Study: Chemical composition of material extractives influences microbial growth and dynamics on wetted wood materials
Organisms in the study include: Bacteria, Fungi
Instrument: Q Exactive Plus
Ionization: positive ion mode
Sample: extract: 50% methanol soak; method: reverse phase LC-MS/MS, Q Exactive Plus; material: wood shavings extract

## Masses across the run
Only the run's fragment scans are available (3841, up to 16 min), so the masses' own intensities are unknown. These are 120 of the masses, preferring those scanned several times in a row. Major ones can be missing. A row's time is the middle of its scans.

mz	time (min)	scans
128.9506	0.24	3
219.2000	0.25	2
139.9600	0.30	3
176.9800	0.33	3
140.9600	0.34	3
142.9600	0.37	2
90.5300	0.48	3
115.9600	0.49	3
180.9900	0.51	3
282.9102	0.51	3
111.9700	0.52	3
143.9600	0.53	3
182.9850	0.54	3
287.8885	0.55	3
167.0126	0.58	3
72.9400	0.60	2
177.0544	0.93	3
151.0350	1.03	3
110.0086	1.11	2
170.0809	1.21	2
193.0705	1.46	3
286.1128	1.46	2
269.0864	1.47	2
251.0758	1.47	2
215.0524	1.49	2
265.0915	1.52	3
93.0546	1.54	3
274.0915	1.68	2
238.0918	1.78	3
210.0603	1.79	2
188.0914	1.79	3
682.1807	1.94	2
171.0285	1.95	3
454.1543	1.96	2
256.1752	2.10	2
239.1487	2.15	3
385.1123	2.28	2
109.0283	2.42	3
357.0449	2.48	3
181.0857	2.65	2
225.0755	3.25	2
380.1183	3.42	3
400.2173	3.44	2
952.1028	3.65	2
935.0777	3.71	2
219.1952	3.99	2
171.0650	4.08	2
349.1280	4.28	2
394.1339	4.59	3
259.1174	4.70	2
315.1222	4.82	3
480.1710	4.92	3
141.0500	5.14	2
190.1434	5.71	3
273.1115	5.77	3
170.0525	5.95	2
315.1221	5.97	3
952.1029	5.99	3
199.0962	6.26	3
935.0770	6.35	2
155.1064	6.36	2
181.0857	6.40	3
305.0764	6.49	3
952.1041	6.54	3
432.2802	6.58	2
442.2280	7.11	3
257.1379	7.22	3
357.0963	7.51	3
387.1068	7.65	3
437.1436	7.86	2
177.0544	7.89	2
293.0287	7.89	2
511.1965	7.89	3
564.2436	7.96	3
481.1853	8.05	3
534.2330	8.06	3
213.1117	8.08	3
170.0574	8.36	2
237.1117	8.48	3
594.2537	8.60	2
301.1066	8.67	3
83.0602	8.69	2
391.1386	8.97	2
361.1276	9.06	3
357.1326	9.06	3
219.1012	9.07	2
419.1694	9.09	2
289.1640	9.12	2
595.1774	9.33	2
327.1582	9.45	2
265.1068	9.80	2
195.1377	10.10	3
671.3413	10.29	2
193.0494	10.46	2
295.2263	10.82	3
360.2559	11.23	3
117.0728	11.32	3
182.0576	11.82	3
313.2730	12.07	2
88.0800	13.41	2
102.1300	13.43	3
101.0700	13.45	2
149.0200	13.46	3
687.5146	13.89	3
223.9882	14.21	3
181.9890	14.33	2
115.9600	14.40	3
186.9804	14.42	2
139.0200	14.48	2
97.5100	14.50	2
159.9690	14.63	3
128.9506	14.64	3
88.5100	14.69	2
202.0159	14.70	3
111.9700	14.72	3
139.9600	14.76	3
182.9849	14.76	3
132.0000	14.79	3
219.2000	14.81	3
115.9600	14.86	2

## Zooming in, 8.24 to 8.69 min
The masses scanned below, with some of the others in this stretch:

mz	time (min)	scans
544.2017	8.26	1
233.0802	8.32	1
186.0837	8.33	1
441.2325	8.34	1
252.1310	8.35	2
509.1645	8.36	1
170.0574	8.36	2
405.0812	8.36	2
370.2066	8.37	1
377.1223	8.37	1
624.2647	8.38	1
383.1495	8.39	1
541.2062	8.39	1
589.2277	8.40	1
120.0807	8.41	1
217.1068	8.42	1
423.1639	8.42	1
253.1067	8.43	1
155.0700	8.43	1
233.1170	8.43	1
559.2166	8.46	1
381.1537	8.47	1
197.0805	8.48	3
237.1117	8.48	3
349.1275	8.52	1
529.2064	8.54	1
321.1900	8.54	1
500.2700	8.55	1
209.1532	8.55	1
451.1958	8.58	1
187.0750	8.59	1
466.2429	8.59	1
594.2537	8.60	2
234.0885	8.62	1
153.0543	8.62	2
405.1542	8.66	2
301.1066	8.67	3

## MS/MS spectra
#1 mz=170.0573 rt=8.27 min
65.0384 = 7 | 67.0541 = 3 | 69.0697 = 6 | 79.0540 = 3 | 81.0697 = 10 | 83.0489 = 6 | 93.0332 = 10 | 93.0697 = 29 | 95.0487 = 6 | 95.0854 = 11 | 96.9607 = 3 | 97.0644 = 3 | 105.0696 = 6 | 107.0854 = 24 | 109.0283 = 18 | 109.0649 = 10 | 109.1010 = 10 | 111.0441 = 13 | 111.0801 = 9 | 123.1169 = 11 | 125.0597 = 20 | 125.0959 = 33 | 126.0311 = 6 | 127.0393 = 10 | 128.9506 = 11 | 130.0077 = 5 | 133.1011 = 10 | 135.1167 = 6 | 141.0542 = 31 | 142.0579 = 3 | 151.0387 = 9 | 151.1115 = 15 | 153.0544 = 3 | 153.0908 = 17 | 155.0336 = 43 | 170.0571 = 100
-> Small ions: 127.0393 C6H7O3+, 125.0597 C7H9O2+, 111.0441 C6H7O2+, 109.0649 C7H9O+, 105.0696 C8H9+, 93.0697 C7H9+, 79.0540 C6H7+, 67.0541 C5H7+, 65.0384 C5H5+. Formula: undetermined. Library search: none.

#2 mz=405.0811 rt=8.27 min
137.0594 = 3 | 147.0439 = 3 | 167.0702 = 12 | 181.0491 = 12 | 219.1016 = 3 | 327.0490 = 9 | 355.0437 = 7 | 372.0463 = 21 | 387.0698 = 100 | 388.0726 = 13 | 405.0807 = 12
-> Likely formula C19H16O10 ([M+H]+, ion C19H17O10+). Confidence 0.94.
Annotated peaks: 167.0702: C9H11O3+; 181.0491: C9H9O4+; 327.0490: C17H11O7+ (loss of C2H6O3); 355.0437: C18H11O8+; 372.0463: C18H12O9+•; 387.0698: C19H15O9+ (loss of H2O); 405.0807: C19H17O10+ (precursor)

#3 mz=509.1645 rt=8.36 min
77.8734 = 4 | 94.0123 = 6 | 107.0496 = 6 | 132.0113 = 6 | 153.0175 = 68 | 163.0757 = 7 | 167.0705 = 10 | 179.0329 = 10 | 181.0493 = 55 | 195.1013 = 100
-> Tentative composition C24H29O12+. Confidence 0.87.
Annotated peaks: 107.0496: C7H7O+; 153.0175: C7H5O4+; 163.0757: C10H11O2+; 167.0705: C9H11O3+; 179.0329: C9H7O4+; 181.0493: C9H9O4+; 195.1013: C11H15O3+

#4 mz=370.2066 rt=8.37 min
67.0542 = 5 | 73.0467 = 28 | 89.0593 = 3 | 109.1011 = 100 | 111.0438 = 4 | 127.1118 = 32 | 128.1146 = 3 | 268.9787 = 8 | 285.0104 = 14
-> Small ions: 127.1118 C8H15O+, 109.1011 C8H13+, 67.0542 C5H7+. Ranked ion formulas (unconfirmed): C15H32NO9+, score 0.23. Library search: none.

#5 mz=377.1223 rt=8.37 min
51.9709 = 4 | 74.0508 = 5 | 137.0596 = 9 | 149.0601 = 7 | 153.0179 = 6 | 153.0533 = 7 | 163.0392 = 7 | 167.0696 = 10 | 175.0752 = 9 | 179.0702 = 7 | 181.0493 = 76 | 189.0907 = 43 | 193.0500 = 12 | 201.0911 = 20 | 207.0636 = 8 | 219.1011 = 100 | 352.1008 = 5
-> Tentative composition C19H21O8+. Confidence 0.81.
Annotated peaks: 137.0596: C8H9O2+; 149.0601: C9H9O2+; 153.0179: C7H5O4+; 163.0392: C9H7O3+; 167.0696: C9H11O3+; 175.0752: C11H11O2+; 179.0702: C10H11O3+ (loss of C9H10O5); 181.0493: C9H9O4+ (loss of C10H12O4); 189.0907: C12H13O2+ (loss of C7H8O6); 193.0500: C10H9O4+ (loss of C9H12O4); 201.0911: C13H13O2+ (loss of C6H8O6); 219.1011: C13H15O3+ (loss of C6H6O5)

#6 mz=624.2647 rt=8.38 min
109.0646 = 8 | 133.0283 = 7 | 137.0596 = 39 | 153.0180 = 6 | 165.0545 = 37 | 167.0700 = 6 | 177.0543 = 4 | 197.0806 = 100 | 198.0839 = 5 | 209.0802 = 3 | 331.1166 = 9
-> Likely formula C30H38O13 ([M+NH4]+, ion C30H42NO13+). Confidence 0.99.
Annotated peaks: 109.0646: C7H9O+; 133.0283: C8H5O2+; 137.0596: C8H9O2+; 153.0180: C7H5O4+; 165.0545: C9H9O3+; 167.0700: C9H11O3+; 197.0806: C10H13O4+; 331.1166: C18H19O6+

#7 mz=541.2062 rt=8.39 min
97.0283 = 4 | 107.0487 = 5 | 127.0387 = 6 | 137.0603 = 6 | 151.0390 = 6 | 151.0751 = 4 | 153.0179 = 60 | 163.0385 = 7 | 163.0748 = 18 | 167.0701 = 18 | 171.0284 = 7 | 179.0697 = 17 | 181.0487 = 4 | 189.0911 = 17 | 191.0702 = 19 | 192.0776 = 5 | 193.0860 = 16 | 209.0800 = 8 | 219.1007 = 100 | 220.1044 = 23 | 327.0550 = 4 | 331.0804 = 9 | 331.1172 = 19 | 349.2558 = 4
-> The ion is C29H33O10+. Another ion of the same compound would help confirm this. Confidence 0.94.
Annotated peaks: 97.0283: C5H5O2+; 107.0487: C7H7O+; 127.0387: C6H7O3+; 137.0603: C8H9O2+; 151.0390: C8H7O3+; 153.0179: C7H5O4+; 163.0385: C9H7O3+; 163.0748: C10H11O2+; 167.0701: C9H11O3+; 171.0284: C7H7O5+; 179.0697: C10H11O3+; 181.0487: C9H9O4+; 189.0911: C12H13O2+; 191.0702: C11H11O3+; 193.0860: C11H13O3+; 209.0800: C11H13O4+; 219.1007: C13H15O3+; 331.0804: C17H15O7+; 331.1172: C18H19O6+

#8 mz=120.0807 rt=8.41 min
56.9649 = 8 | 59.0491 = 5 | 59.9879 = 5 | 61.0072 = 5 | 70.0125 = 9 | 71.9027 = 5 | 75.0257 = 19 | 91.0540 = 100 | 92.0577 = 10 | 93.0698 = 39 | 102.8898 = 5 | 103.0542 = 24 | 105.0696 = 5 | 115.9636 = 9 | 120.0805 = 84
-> The ion is C8H10N+. Confidence 1.00.
Annotated peaks: 91.0540: C7H7+ (loss of CH3N); 93.0698: C7H9+ (loss of HCN); 103.0542: C8H7+ (loss of NH3); 120.0805: C8H10N+ (precursor)

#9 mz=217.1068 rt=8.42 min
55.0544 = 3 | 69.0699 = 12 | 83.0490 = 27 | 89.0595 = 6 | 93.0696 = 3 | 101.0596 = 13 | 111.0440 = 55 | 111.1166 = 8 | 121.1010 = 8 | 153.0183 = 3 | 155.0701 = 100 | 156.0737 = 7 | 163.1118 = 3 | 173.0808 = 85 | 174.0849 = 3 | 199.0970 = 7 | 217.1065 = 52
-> The ion is C10H17O5+. Confidence 0.93.
Annotated peaks: 69.0699: C5H9+ (loss of C5H8O5); 83.0490: C5H7O+ (loss of C5H10O4); 89.0595: C4H9O2+ (loss of C6H8O3); 101.0596: C5H9O2+ (loss of C5H8O3); 111.0440: C6H7O2+ (loss of C4H10O3); 111.1166: C8H15+ (loss of C2H2O5); 121.1010: C9H13+ (loss of CH4O5); 155.0701: C8H11O3+ (loss of C2H6O2); 173.0808: C8H13O4+ (loss of C2H4O); 199.0970: C10H15O4+ (loss of H2O); 217.1065: C10H17O5+ (precursor)

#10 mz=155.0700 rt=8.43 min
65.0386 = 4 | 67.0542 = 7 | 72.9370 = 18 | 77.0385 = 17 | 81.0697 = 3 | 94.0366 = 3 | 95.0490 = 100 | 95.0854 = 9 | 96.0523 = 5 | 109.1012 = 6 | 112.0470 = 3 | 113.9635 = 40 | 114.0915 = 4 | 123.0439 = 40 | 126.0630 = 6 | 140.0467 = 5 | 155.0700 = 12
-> The ion is C8H11O3+. Confidence 1.00. Likely class: Phenols. May be an in-source fragment.
Annotated peaks: 67.0542: C5H7+ (loss of C3H4O3); 77.0385: C6H5+ (loss of C2H6O3); 95.0490: C6H7O+ (loss of C2H4O2); 123.0439: C7H7O2+ (loss of CH4O); 155.0700: C8H11O3+ (precursor)

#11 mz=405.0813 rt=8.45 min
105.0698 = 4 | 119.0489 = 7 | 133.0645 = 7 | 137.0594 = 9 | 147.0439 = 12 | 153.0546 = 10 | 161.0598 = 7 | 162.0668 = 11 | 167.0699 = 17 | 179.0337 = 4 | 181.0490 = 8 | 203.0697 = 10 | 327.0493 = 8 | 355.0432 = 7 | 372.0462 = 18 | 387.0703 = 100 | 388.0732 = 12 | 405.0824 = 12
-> Likely formula C19H16O10 ([M+H]+, ion C19H17O10+). Confidence 0.94.
Annotated peaks: 105.0698: C8H9+; 119.0489: C8H7O+; 133.0645: C9H9O+; 137.0594: C8H9O2+; 147.0439: C9H7O2+; 153.0546: C8H9O3+; 161.0598: C10H9O2+; 162.0668: C10H10O2+•; 167.0699: C9H11O3+; 179.0337: C9H7O4+; 181.0490: C9H9O4+; 203.0697: C12H11O3+; 327.0493: C17H11O7+ (loss of C2H6O3); 355.0432: C18H11O8+; 372.0462: C18H12O9+•; 387.0703: C19H15O9+ (loss of H2O); 405.0824: C19H17O10+ (precursor)

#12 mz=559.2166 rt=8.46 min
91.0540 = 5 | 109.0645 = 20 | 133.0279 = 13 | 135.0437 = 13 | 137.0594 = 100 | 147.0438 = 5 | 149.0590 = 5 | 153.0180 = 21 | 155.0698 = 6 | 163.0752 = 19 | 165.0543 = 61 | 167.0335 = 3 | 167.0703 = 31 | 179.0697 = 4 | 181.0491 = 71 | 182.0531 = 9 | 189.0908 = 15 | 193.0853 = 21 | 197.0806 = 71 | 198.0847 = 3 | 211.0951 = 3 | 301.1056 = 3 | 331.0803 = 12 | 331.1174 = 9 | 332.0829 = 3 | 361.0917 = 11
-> The ion is C29H35O11+. Confidence 0.98.
Annotated peaks: 91.0540: C7H7+; 109.0645: C7H9O+; 133.0279: C8H5O2+; 135.0437: C8H7O2+; 137.0594: C8H9O2+; 147.0438: C9H7O2+; 149.0590: C9H9O2+; 153.0180: C7H5O4+; 155.0698: C8H11O3+; 163.0752: C10H11O2+; 165.0543: C9H9O3+; 167.0703: C9H11O3+; 181.0491: C9H9O4+; 189.0908: C12H13O2+; 193.0853: C11H13O3+; 197.0806: C10H13O4+; 331.0803: C17H15O7+; 331.1174: C18H19O6+; 361.0917: C18H17O8+ (loss of C11H18O3)

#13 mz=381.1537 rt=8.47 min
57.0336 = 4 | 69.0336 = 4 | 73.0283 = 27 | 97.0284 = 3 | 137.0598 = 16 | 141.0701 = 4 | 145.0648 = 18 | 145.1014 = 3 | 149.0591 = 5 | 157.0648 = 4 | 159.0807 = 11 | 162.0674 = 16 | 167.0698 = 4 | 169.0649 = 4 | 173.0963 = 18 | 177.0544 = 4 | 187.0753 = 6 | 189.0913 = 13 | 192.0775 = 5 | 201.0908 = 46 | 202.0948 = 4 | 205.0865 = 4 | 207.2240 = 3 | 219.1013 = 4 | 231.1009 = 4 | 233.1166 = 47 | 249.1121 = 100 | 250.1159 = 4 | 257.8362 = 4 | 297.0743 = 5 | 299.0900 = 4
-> The ion is C19H25O8+. Confidence 0.99.
Annotated peaks: 69.0336: C4H5O+; 73.0283: C3H5O2+; 137.0598: C8H9O2+; 145.0648: C10H9O+; 149.0591: C9H9O2+; 159.0807: C11H11O+; 162.0674: C10H10O2+•; 173.0963: C12H13O+; 187.0753: C12H11O2+ (loss of C7H14O6); 189.0913: C12H13O2+ (loss of C7H12O6); 201.0908: C13H13O2+ (loss of C6H12O6); 219.1013: C13H15O3+ (loss of C6H10O5); 231.1009: C14H15O3+ (loss of C5H10O5); 233.1166: C14H17O3+ (loss of C5H8O5); 249.1121: C14H17O4+ (loss of C5H8O4); 297.0743: C17H13O5+

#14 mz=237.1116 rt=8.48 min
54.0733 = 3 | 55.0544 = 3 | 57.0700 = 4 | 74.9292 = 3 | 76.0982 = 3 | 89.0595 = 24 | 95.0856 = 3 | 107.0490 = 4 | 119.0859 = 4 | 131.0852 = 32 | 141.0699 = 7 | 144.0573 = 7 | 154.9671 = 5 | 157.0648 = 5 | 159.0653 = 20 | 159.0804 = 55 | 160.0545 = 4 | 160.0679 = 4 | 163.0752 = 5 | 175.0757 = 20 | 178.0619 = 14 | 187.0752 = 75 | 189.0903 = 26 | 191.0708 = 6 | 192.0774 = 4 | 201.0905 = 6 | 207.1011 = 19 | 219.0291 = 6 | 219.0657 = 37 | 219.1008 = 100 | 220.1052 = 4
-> Likely formula C13H16O4 ([M+H]+, ion C13H17O4+). Confidence 0.77.
Annotated peaks: 89.0595: C4H9O2+ (loss of C9H8O2); 107.0490: C7H7O+ (loss of C6H10O3); 131.0852: C10H11+ (loss of C3H6O4); 141.0699: C11H9+; 157.0648: C11H9O+; 159.0653: C7H11O4+ (loss of C6H6); 159.0804: C11H11O+ (loss of C2H6O3); 163.0752: C10H11O2+ (loss of C3H6O2); 175.0757: C11H11O2+ (loss of C2H6O2); 178.0619: C10H10O3+•; 187.0752: C12H11O2+; 189.0903: C12H13O2+ (loss of CH4O2); 191.0708: C11H11O3+ (loss of C2H6O); 201.0905: C13H13O2+ (loss of 2 H2O); 207.1011: C12H15O3+ (loss of CH2O); 219.1008: C13H15O3+ (loss of H2O)

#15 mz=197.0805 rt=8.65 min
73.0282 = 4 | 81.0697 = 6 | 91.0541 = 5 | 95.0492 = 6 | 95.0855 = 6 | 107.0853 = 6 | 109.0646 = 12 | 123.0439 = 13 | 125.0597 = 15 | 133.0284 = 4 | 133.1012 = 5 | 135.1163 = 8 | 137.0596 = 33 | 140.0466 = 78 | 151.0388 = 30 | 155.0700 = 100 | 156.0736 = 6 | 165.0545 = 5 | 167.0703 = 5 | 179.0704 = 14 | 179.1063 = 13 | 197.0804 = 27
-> The ion is C10H13O4+. Confidence 1.00.
Annotated peaks: 73.0282: C3H5O2+ (loss of C7H8O2); 81.0697: C6H9+ (loss of C4H4O4); 91.0541: C7H7+ (loss of C3H6O4); 95.0492: C6H7O+ (loss of C4H6O3); 95.0855: C7H11+ (loss of C3H2O4); 107.0853: C8H11+ (loss of C2H2O4); 109.0646: C7H9O+ (loss of C3H4O3); 123.0439: C7H7O2+ (loss of C3H6O2); 125.0597: C7H9O2+ (loss of C3H4O2); 133.0284: C8H5O2+; 137.0596: C8H9O2+ (loss of C2H4O2); 140.0466: C7H8O3+•; 151.0388: C8H7O3+ (loss of C2H6O); 155.0700: C8H11O3+ (loss of C2H2O); 165.0545: C9H9O3+ (loss of CH4O); 167.0703: C9H11O3+ (loss of CH2O); 179.0704: C10H11O3+ (loss of H2O); 197.0804: C10H13O4+ (precursor)

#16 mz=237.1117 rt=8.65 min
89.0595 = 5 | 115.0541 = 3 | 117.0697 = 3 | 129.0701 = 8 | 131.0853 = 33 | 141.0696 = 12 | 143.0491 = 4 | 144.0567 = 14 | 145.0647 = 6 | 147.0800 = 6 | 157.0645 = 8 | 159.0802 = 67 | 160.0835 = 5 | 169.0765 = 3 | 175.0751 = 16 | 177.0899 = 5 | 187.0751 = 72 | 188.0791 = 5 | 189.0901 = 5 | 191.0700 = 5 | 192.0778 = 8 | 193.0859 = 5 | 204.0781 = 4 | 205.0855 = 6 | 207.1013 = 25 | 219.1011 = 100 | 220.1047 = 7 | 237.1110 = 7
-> The ion is C13H17O4+. Confidence 0.99.
Annotated peaks: 89.0595: C4H9O2+ (loss of C9H8O2); 129.0701: C10H9+ (loss of C3H8O4); 131.0853: C10H11+ (loss of C3H6O4); 141.0696: C11H9+; 143.0491: C10H7O+; 144.0567: C10H8O+•; 145.0647: C10H9O+ (loss of C3H8O3); 147.0800: C10H11O+ (loss of C3H6O3); 157.0645: C11H9O+; 159.0802: C11H11O+ (loss of C2H6O3); 175.0751: C11H11O2+ (loss of C2H6O2); 177.0899: C11H13O2+ (loss of C2H4O2); 187.0751: C12H11O2+; 189.0901: C12H13O2+ (loss of CH4O2); 191.0700: C11H11O3+ (loss of C2H6O); 193.0859: C11H13O3+ (loss of C2H4O); 205.0855: C12H13O3+ (loss of CH4O); 207.1013: C12H15O3+ (loss of CH2O); 219.1011: C13H15O3+ (loss of H2O); 237.1110: C13H17O4+ (precursor)

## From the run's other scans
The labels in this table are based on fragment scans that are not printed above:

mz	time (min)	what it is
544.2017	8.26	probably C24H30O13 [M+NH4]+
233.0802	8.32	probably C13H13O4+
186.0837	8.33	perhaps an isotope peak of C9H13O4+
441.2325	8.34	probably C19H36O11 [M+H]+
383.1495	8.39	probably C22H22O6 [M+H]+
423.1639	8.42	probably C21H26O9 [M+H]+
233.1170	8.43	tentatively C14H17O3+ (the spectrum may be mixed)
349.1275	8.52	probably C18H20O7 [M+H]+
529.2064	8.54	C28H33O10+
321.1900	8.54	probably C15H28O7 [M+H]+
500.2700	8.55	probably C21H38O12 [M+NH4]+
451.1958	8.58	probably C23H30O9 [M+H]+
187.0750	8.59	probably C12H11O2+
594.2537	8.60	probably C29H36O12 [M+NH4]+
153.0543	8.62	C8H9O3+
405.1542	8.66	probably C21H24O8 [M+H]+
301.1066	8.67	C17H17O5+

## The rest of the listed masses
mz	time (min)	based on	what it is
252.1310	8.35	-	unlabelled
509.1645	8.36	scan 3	tentatively C24H29O12+
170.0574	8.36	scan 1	unlabelled
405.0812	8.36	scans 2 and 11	probably C19H16O10 [M+H]+
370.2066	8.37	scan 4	unlabelled
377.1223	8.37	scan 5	tentatively C19H21O8+
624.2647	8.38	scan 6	probably C30H38O13 [M+NH4]+
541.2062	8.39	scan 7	probably C29H33O10+
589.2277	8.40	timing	probably [M+H-H2O]+ of the molecule that gives 624.2647 (C30H38O13)
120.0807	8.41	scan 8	C8H10N+
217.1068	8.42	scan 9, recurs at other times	C10H17O5+ (perhaps background, or a peak's tail)
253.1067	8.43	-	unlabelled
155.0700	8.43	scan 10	C8H11O3+
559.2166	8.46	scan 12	C29H35O11+
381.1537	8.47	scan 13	C19H25O8+
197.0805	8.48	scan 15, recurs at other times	C10H13O4+ (perhaps background, or a peak's tail)
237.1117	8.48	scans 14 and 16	probably C13H16O4 [M+H]+
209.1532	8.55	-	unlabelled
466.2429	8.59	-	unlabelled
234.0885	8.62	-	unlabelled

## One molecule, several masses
- At 8.38 min, 2 masses probably come from one molecule, C30H38O13: 624.2647 [M+NH4]+ and 589.2277 [M+H-H2O]+.